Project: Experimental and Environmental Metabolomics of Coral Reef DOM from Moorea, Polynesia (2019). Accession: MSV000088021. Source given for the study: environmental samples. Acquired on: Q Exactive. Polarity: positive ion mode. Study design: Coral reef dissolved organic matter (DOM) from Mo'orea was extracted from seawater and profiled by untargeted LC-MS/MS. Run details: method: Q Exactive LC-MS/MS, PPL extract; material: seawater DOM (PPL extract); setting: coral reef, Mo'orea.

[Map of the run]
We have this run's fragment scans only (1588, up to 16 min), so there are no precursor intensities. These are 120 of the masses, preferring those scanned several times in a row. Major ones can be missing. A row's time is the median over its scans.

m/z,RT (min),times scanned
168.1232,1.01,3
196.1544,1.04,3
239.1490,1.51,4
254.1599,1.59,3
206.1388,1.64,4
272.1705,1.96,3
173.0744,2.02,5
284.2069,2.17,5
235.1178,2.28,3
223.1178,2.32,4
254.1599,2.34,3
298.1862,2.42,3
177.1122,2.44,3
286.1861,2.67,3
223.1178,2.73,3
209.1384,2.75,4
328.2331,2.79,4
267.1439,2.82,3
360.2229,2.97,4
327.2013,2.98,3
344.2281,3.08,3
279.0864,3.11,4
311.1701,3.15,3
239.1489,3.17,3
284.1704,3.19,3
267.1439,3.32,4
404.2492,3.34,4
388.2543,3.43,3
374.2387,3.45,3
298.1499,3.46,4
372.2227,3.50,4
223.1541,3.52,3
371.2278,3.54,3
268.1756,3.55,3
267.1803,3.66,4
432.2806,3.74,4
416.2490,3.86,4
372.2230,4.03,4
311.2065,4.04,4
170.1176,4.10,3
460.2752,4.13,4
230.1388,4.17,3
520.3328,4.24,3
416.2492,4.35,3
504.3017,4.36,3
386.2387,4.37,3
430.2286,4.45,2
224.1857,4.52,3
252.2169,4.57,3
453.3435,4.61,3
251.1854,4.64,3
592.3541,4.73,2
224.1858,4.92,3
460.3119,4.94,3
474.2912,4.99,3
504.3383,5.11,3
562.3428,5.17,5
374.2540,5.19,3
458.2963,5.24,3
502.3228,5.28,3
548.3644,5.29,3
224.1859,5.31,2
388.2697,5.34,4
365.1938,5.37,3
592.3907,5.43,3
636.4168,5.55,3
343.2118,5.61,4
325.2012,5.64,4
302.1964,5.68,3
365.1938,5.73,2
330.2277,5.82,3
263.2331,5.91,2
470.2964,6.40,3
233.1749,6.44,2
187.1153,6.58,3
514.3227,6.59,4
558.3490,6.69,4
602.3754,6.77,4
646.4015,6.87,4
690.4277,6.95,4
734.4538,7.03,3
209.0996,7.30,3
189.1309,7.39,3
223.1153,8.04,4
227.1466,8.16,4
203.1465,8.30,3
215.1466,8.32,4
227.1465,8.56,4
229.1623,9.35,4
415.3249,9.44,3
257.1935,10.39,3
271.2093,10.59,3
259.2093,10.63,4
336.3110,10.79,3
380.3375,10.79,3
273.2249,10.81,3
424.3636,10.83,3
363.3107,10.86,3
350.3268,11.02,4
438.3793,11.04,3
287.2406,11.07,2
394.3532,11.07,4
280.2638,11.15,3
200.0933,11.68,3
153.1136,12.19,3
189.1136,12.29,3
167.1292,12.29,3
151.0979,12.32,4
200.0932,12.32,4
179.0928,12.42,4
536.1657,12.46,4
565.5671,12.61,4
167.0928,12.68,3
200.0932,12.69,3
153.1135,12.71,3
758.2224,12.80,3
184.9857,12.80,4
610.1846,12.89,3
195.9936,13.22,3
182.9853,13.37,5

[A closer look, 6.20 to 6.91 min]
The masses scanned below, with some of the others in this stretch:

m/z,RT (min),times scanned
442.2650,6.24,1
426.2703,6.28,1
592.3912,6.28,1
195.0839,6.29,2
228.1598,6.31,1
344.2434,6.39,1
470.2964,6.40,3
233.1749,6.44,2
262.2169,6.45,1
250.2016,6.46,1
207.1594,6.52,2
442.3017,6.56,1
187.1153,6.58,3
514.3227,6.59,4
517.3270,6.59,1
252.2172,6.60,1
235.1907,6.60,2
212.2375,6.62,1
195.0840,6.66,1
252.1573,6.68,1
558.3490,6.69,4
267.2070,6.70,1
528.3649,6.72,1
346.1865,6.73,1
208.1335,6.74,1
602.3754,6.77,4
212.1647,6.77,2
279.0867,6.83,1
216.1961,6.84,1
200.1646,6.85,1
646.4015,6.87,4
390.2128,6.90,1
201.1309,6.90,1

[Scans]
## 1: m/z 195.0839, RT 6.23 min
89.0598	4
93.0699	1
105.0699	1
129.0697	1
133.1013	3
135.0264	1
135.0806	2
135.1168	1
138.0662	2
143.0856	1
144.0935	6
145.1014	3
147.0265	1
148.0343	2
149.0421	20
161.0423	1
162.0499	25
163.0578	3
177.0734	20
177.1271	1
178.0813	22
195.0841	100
The ion is C11H15OS+. Estimated probability 0.99.
Peaks: 195.0841 precursor; 178.0813 C11H14S+•; 177.0734 C11H13S+ (H2O lost); 163.0578 C10H11S+ (CH4O lost); 162.0499 C10H10S+•; 161.0423 C10H9S+; 149.0421 C9H9S+ (C2H6O lost); 147.0265 C9H7S+; 145.1014 C11H13+ (H2OS lost); 144.0935 C11H12+•; 143.0856 C11H11+; 135.1168 C10H15+ (COS lost); 135.0806 C9H11O+ (C2H4S lost); 135.0264 C8H7S+ (C3H8O lost); 129.0697 C10H9+; 105.0699 C8H9+ (C3H6OS lost); 93.0699 C7H9+ (C4H6OS lost)

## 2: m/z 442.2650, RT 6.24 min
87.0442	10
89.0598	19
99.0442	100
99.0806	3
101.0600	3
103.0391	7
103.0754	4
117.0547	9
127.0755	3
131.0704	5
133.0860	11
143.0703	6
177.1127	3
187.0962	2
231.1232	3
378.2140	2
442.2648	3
C19H40NO10+; most likely C19H36O10 as [M+NH4]+. No structure assigned. Estimated probability 0.97.
Peaks: 442.2648 precursor; 143.0703 C7H11O3+; 131.0704 C6H11O3+; 117.0547 C5H9O3+; 103.0391 C4H7O3+; 99.0442 C5H7O2+; 89.0598 C4H9O2+; 87.0442 C4H7O2+
Candidates for C19H36O10 [M+NH4]+, with the chance of each: C=CC(=O)OCCOCCOCCOCCOCCOCCOCCOCCO 22%; none of these 78%

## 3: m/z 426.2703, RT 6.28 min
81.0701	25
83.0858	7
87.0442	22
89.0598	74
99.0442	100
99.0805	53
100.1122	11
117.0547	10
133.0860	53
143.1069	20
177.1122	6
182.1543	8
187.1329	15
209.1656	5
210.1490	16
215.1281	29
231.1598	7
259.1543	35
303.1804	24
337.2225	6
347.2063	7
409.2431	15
C19H40NO9+; most likely C19H36O9 as [M+NH4]+. No structure assigned. Estimated probability 0.86.
Peaks: 409.2431 C19H37O9+ (NH3 lost); 347.2063 C17H31O7+; 337.2225 C16H33O7+ (C3H7NO2 lost); 231.1598 C12H23O4+ (C7H17NO5 lost); 215.1281 C11H19O4+; 210.1490 C12H20NO2+; 187.1329 C10H19O3+; 182.1543 C11H20NO+; 177.1122 C8H17O4+; 143.1069 C8H15O2+; 117.0547 C5H9O3+; 99.0805 C6H11O+; 99.0442 C5H7O2+; 89.0598 C4H9O2+; 87.0442 C4H7O2+; 83.0858 C6H11+; 81.0701 C6H9+

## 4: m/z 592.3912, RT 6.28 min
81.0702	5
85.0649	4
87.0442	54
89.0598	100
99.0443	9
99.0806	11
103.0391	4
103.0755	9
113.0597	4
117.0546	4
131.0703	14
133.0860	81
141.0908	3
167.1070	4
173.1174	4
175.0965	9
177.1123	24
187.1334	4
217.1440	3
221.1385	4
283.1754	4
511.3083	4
C26H58NO13+; most likely C26H54O13 as [M+NH4]+. No structure assigned. Estimated probability 0.74. Likely class: Organooxygen compounds.
Peaks: 221.1385 C10H21O5+; 187.1334 C10H19O3+; 177.1123 C8H17O4+; 175.0965 C8H15O4+; 167.1070 C10H15O2+; 131.0703 C6H11O3+; 113.0597 C6H9O2+; 103.0755 C5H11O2+; 99.0806 C6H11O+; 99.0443 C5H7O2+; 89.0598 C4H9O2+; 87.0442 C4H7O2+; 85.0649 C5H9O+; 81.0702 C6H9+

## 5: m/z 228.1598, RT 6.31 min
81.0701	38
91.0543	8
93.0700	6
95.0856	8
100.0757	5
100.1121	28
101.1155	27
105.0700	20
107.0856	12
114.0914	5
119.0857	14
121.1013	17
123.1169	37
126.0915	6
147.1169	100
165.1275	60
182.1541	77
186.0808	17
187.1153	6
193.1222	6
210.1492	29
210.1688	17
Tentatively the lipid FA 12:2;O2 amide (C12H21NO3, [M+H]+). Estimated probability 0.50.
Peaks: 210.1492 C12H20NO2+ (H2O lost); 193.1222 C12H17O2+ (H2O + NH3 lost); 182.1541 C11H20NO+ (CH2O2 lost); 165.1275 C11H17O+ (CH5NO2 lost); 147.1169 C11H15+; 126.0915 C7H12NO+ (C5H10O2 lost); 123.1169 C9H15+ (C3H7NO3 lost); 121.1013 C9H13+ (C3H9NO3 lost); 119.0857 C9H11+; 114.0914 C6H12NO+ (C6H10O2 lost); 107.0856 C8H11+ (C4H11NO3 lost); 105.0700 C8H9+; 100.1121 C6H14N+ (C6H8O3 lost); 100.0757 C5H10NO+ (C7H12O2 lost); 95.0856 C7H11+ (C5H11NO3 lost); 93.0700 C7H9+ (C5H13NO3 lost); 91.0543 C7H7+; 81.0701 C6H9+ (C6H13NO3 lost)

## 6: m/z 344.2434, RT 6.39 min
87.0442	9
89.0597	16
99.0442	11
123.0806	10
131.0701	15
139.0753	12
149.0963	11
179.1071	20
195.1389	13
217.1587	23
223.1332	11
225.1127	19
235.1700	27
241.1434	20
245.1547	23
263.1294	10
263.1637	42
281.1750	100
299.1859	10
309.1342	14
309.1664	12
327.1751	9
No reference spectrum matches. Candidate ion formulas, none certain: C18H34NO5+ 0.65. Top candidate: [M+H]+ of C18H33NO5. Assuming C18H34NO5+: peaks explained: 299.1859 C16H27O5+, 281.1750 C16H25O4+, 263.1637 C16H23O3+, 245.1547 C16H21O2+, 241.1434 C13H21O4+, 235.1700 C15H23O2+, 217.1587 C15H21O+, 195.1389 C12H19O2+, 179.1071 C11H15O2+, 149.0963 C10H13O+, 139.0753 C8H11O2+, 131.0701 C6H11O3+, 123.0806 C8H11O+, 99.0442 C5H7O2+, 87.0442 C4H7O2+. Neutral losses: C2H7N to 299.1859.

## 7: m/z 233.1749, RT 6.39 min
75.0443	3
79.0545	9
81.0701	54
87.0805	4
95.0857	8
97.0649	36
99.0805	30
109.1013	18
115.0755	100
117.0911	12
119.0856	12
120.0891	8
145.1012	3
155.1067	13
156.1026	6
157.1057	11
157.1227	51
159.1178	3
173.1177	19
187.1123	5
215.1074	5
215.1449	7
The ion is C12H25O4+. Estimated probability 0.99.
Peaks: 173.1177 C9H17O3+ (C3H8O lost); 157.1227 C9H17O2+ (C3H8O2 lost); 155.1067 C9H15O2+; 119.0856 C9H11+; 117.0911 C6H13O2+ (C6H12O2 lost); 115.0755 C6H11O2+ (C6H14O2 lost); 109.1013 C8H13+; 99.0805 C6H11O+ (C6H14O3 lost); 97.0649 C6H9O+; 95.0857 C7H11+; 87.0805 C5H11O+ (C7H14O3 lost); 81.0701 C6H9+; 79.0545 C6H7+

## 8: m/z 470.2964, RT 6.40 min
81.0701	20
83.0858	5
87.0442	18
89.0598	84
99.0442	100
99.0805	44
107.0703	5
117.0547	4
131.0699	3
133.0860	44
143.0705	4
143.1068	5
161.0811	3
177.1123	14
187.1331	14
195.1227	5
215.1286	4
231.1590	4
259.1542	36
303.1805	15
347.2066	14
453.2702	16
C21H44NO10+; most likely C21H40O10 as [M+NH4]+. No structure assigned. Estimated probability 0.95.
Peaks: 453.2702 C21H41O10+ (NH3 lost); 195.1227 C8H19O5+; 187.1331 C10H19O3+; 177.1123 C8H17O4+; 143.1068 C8H15O2+; 143.0705 C7H11O3+; 117.0547 C5H9O3+; 107.0703 C4H11O3+; 99.0805 C6H11O+; 99.0442 C5H7O2+; 89.0598 C4H9O2+; 87.0442 C4H7O2+; 83.0858 C6H11+; 81.0701 C6H9+

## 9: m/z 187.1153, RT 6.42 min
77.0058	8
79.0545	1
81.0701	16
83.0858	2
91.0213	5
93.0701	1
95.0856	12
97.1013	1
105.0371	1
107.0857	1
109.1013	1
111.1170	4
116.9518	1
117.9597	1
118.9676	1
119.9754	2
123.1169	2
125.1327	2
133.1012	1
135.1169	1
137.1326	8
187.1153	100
The ion is C10H19OS+. Estimated probability 0.99.
Peaks: 187.1153 precursor; 137.1326 C10H17+ (H2OS lost); 135.1169 C10H15+; 125.1327 C9H17+ (CH2OS lost); 123.1169 C9H15+ (CH4OS lost); 111.1170 C8H15+ (C2H4OS lost); 109.1013 C8H13+ (C2H6OS lost); 107.0857 C8H11+; 105.0371 C4H9OS+ (C6H10 lost); 97.1013 C7H13+ (C3H6OS lost); 95.0856 C7H11+ (C3H8OS lost); 93.0701 C7H9+; 91.0213 C3H7OS+ (C7H12 lost); 83.0858 C6H11+ (C4H8OS lost); 81.0701 C6H9+ (C4H10OS lost); 79.0545 C6H7+; 77.0058 C2H5OS+ (C8H14 lost)

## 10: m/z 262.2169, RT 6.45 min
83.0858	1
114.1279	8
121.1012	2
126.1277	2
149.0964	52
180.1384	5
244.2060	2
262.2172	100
The ion is C17H28NO+. Estimated probability 1.00.
Peaks: 262.2172 precursor; 180.1384 C11H18NO+ (C6H10 lost); 149.0964 C10H13O+ (C7H15N lost); 114.1279 C7H16N+ (C10H12O lost)

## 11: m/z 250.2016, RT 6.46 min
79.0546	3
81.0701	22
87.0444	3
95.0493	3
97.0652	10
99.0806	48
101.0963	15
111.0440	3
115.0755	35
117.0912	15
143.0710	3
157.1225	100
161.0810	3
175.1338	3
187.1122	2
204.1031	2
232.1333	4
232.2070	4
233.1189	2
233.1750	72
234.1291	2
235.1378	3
C12H28NO4+; most likely C12H24O4 as [M+NH4]+. No structure assigned. Estimated probability 0.97.
Peaks: 233.1750 C12H25O4+ (NH3 lost); 157.1225 C9H17O2+; 117.0912 C6H13O2+ (C6H15NO2 lost); 115.0755 C6H11O2+; 101.0963 C6H13O+ (C6H15NO3 lost); 99.0806 C6H11O+; 97.0652 C6H9O+; 81.0701 C6H9+

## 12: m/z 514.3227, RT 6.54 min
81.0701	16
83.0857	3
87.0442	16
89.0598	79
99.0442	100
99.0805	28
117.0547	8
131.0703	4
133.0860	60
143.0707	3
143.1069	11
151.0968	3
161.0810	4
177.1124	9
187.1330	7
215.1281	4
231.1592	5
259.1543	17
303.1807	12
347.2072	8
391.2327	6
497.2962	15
C23H48NO11+; most likely C23H44O11 as [M+NH4]+. No structure assigned. Estimated probability 0.96.
Peaks: 497.2962 C23H45O11+ (NH3 lost); 259.1543 C13H23O5+; 231.1592 C12H23O4+; 187.1330 C10H19O3+; 177.1124 C8H17O4+; 143.1069 C8H15O2+; 117.0547 C5H9O3+; 99.0805 C6H11O+; 99.0442 C5H7O2+; 89.0598 C4H9O2+; 87.0442 C4H7O2+; 81.0701 C6H9+

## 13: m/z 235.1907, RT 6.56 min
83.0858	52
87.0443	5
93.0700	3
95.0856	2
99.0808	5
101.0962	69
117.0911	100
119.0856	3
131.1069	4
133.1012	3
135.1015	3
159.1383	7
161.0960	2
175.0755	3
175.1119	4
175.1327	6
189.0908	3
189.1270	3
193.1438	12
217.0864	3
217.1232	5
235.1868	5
C12H27O4+; most likely C12H26O4 as [M+H]+. No structure assigned. Estimated probability 0.93.
Peaks: 193.1438 C9H21O4+ (C3H6 lost); 175.1327 C9H19O3+ (C3H8O lost); 159.1383 C9H19O2+ (C3H8O2 lost); 117.0911 C6H13O2+ (C6H14O2 lost); 101.0962 C6H13O+ (C6H14O3 lost); 99.0808 C6H11O+; 87.0443 C4H7O2+; 83.0858 C6H11+

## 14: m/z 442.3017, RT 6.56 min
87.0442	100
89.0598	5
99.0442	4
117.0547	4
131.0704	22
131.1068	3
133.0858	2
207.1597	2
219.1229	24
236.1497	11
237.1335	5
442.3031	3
C20H44NO9+; most likely C20H40O9 as [M+NH4]+. No structure assigned. Estimated probability 0.90.
Peaks: 442.3031 precursor; 237.1335 C10H21O6+; 236.1497 C10H22NO5+; 219.1229 C10H19O5+; 131.0704 C6H11O3+; 99.0442 C5H7O2+; 89.0598 C4H9O2+; 87.0442 C4H7O2+

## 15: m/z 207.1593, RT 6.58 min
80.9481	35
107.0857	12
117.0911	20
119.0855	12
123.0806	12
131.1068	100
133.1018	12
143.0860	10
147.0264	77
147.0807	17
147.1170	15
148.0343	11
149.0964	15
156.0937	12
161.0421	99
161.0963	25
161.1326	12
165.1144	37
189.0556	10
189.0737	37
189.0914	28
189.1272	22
C10H23O4+; most likely C10H22O4 as [M+H]+. No structure assigned.

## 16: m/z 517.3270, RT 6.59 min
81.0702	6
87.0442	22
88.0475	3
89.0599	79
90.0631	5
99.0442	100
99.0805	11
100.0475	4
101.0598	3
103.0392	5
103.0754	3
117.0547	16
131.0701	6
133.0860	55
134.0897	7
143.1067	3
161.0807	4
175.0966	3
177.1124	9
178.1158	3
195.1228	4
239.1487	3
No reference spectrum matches. Candidate ion formulas, none certain: C25H51NaO7P+ 0.28; C29H45N2O6+ 0.28. Low-mass fragments fit 131.0701 C6H11O3+, 117.0547 C5H9O3+, 99.0805 C6H11O+, 99.0442 C5H7O2+, 89.0599 C4H9O2+, 87.0442 C4H7O2+, 81.0702 C6H9+.

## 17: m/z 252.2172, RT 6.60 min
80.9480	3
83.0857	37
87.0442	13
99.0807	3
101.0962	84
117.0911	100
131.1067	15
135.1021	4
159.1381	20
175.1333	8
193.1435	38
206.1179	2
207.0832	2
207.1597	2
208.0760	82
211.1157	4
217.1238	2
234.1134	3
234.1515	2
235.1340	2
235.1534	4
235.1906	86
Comes out with scan 13, and the two masses fit one molecule, C12H26O4, as [M+H]+ there and [M+NH4]+ here. That would make the ion C12H30NO4+.
Peaks: 235.1906 C12H27O4+ (NH3 lost); 193.1435 C9H21O4+ (C3H9N lost); 175.1333 C9H19O3+; 159.1381 C9H19O2+; 135.1021 C6H15O3+ (C6H15NO lost); 131.1067 C7H15O2+; 117.0911 C6H13O2+; 101.0962 C6H13O+; 87.0442 C4H7O2+; 83.0857 C6H11+

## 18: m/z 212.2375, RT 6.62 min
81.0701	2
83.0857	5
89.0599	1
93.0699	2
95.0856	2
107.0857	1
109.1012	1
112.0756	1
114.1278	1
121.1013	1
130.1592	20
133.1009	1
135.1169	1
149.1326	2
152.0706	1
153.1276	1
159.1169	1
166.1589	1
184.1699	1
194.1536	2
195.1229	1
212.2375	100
C14H30N+; most likely C14H29N as [M+H]+. No structure assigned. Estimated probability 0.91. Likely class: Organonitrogen compounds.
Peaks: 212.2375 precursor; 130.1592 C8H20N+ (C6H10 lost); 114.1278 C7H16N+ (C7H14 lost); 95.0856 C7H11+; 83.0857 C6H11+ (C8H19N lost); 81.0701 C6H9+

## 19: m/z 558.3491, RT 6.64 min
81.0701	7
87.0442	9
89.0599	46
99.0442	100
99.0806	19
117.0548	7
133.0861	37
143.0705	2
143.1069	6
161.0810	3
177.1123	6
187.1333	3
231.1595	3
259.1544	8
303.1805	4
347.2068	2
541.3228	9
C25H52NO12+; most likely C25H48O12 as [M+NH4]+. No structure assigned. Estimated probability 0.99.
Peaks: 541.3228 C25H49O12+ (NH3 lost); 259.1544 C13H23O5+; 177.1123 C8H17O4+; 143.1069 C8H15O2+; 117.0548 C5H9O3+; 99.0806 C6H11O+; 99.0442 C5H7O2+; 89.0599 C4H9O2+; 87.0442 C4H7O2+; 81.0701 C6H9+

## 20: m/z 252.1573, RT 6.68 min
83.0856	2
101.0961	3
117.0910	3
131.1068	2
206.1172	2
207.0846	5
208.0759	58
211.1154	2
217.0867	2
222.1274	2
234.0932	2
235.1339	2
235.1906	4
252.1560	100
Best ion formula, uncertain: C12H23NNaO3+. Another ion of the same compound would help confirm this.

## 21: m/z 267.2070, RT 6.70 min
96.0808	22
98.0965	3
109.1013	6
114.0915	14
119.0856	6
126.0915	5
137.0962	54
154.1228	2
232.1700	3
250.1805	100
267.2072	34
The ion is C15H27N2O2+. Estimated probability 0.99.
Peaks: 267.2072 precursor; 250.1805 C15H24NO2+ (NH3 lost); 137.0962 C9H13O+ (C6H14N2O lost); 126.0915 C7H12NO+ (C8H15NO lost); 119.0856 C9H11+ (C6H16N2O2 lost); 114.0915 C6H12NO+ (C9H15NO lost); 109.1013 C8H13+ (C7H14N2O2 lost); 96.0808 C6H10N+ (C9H17NO2 lost)

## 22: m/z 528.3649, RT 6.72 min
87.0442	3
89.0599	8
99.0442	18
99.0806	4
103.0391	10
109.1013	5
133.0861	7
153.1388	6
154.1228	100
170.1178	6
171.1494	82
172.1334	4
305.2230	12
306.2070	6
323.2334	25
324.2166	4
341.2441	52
C27H50N3O7+; most likely C27H49N3O7 as [M+H]+. No structure assigned. A better scan would help confirm this. Estimated probability 0.79.
Peaks: 341.2441 C18H33N2O4+ (C9H17NO3 lost); 323.2334 C18H31N2O3+; 306.2070 C18H28NO3+; 305.2230 C18H29N2O2+; 172.1334 C9H18NO2+; 171.1494 C9H19N2O+; 170.1178 C9H16NO2+; 154.1228 C9H16NO+; 153.1388 C9H17N2+; 109.1013 C8H13+; 103.0391 C4H7O3+; 99.0442 C5H7O2+

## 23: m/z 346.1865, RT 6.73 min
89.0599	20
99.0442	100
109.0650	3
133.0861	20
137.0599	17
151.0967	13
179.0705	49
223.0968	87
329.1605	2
C16H28NO7+; most likely C16H24O7 as [M+NH4]+. No structure assigned. Estimated probability 0.98.
Peaks: 179.0705 C10H11O3+; 151.0967 C6H15O4+ (C10H13NO3 lost); 137.0599 C8H9O2+; 99.0442 C5H7O2+; 89.0599 C4H9O2+
Candidates for C16H24O7 [M+NH4]+, with the chance of each: COc1ccc(OCCC(=O)OCCOCCOCCO)cc1 (in silico) 13%; none of these 87%

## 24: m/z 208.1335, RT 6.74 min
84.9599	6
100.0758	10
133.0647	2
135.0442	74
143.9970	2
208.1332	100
The ion is C12H18NO2+. Estimated probability 1.00. Likely class: Benzene and substituted derivatives.
Peaks: 208.1332 precursor; 135.0442 C8H7O2+ (C4H11N lost); 100.0758 C5H10NO+ (C7H8O lost)

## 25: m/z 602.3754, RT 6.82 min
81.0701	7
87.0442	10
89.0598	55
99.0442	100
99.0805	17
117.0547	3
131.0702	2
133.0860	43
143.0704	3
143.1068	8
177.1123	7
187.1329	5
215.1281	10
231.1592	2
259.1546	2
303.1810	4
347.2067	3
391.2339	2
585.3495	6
C27H56NO13+; most likely C27H52O13 as [M+NH4]+. No structure assigned. Estimated probability 1.00.
Peaks: 585.3495 C27H53O13+ (NH3 lost); 215.1281 C11H19O4+; 187.1329 C10H19O3+; 177.1123 C8H17O4+; 143.1068 C8H15O2+; 99.0805 C6H11O+; 99.0442 C5H7O2+; 89.0598 C4H9O2+; 87.0442 C4H7O2+; 81.0701 C6H9+

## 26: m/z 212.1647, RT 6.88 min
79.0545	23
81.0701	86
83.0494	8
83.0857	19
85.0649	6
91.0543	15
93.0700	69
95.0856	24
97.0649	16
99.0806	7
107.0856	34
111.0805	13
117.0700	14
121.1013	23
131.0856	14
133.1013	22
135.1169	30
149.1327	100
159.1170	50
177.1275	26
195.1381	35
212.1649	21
The ion is C12H22NO2+. Estimated probability 1.00.
Peaks: 212.1649 precursor; 195.1381 C12H19O2+ (NH3 lost); 177.1275 C12H17O+ (H2O + NH3 lost); 159.1170 C12H15+ (2 H2O + NH3 lost); 149.1327 C11H17+ (CH5NO2 lost); 135.1169 C10H15+ (C2H7NO2 lost); 131.0856 C10H11+; 121.1013 C9H13+ (C3H9NO2 lost); 117.0700 C9H9+; 111.0805 C7H11O+ (C5H11NO lost); 107.0856 C8H11+ (C4H11NO2 lost); 99.0806 C6H11O+ (C6H11NO lost); 97.0649 C6H9O+ (C6H13NO lost); 95.0856 C7H11+ (C5H11NO2 lost); 93.0700 C7H9+ (C5H13NO2 lost); 91.0543 C7H7+; 85.0649 C5H9O+ (C7H13NO lost); 83.0857 C6H11+ (C6H11NO2 lost); 83.0494 C5H7O+ (C7H15NO lost); 81.0701 C6H9+ (C6H13NO2 lost); 79.0545 C6H7+ (C6H15NO2 lost)

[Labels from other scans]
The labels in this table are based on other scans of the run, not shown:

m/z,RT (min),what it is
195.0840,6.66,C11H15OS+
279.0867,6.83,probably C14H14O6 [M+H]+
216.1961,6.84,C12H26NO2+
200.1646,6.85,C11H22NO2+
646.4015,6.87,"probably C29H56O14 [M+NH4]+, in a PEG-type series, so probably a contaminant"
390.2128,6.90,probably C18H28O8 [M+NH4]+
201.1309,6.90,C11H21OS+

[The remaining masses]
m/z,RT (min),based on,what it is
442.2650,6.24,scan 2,probably C19H36O10 [M+NH4]+
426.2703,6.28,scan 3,"probably C19H36O9 [M+NH4]+, in a PEG-type series, so probably a contaminant"
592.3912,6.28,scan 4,probably C26H54O13 [M+NH4]+
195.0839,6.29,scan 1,C11H15OS+
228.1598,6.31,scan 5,"tentatively FA 12:2;O2 amide, C12H21NO3 [M+H]+"
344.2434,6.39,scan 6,unknown
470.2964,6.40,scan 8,"probably C21H40O10 [M+NH4]+, in a PEG-type series, so probably a contaminant"
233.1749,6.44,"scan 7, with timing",probably [M+H]+ of the molecule that gives 250.2016 (C12H24O4)
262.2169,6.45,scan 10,C17H28NO+
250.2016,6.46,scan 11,probably C12H24O4 [M+NH4]+
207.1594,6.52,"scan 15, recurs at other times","probably C10H22O4 [M+H]+ (perhaps background, or a peak's tail)"
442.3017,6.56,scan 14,probably C20H40O9 [M+NH4]+
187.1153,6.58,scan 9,C10H19OS+
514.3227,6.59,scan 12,"probably C23H44O11 [M+NH4]+, in a PEG-type series, so probably a contaminant"
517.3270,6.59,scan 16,unknown
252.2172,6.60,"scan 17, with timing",probably [M+NH4]+ of the molecule that gives 235.1907 (C12H26O4)
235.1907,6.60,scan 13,probably C12H26O4 [M+H]+
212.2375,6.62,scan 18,probably C14H29N [M+H]+
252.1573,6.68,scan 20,tentatively C12H23NNaO3+
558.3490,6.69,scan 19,"probably C25H48O12 [M+NH4]+, in a PEG-type series, so probably a contaminant"
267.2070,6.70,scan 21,C15H27N2O2+
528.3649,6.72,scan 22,probably C27H49N3O7 [M+H]+
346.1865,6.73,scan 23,probably C16H24O7 [M+NH4]+
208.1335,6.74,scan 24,C12H18NO2+
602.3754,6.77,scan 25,"probably C27H52O13 [M+NH4]+, in a PEG-type series, so probably a contaminant"
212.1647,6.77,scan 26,C12H22NO2+

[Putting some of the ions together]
- At 6.46 min, 2 masses probably come from one molecule, C12H24O4: 250.2016 [M+NH4]+ and 233.1749 [M+H]+.
- At 6.60 min, 2 masses probably come from one molecule, C12H26O4: 235.1907 [M+H]+ and 252.2172 [M+NH4]+.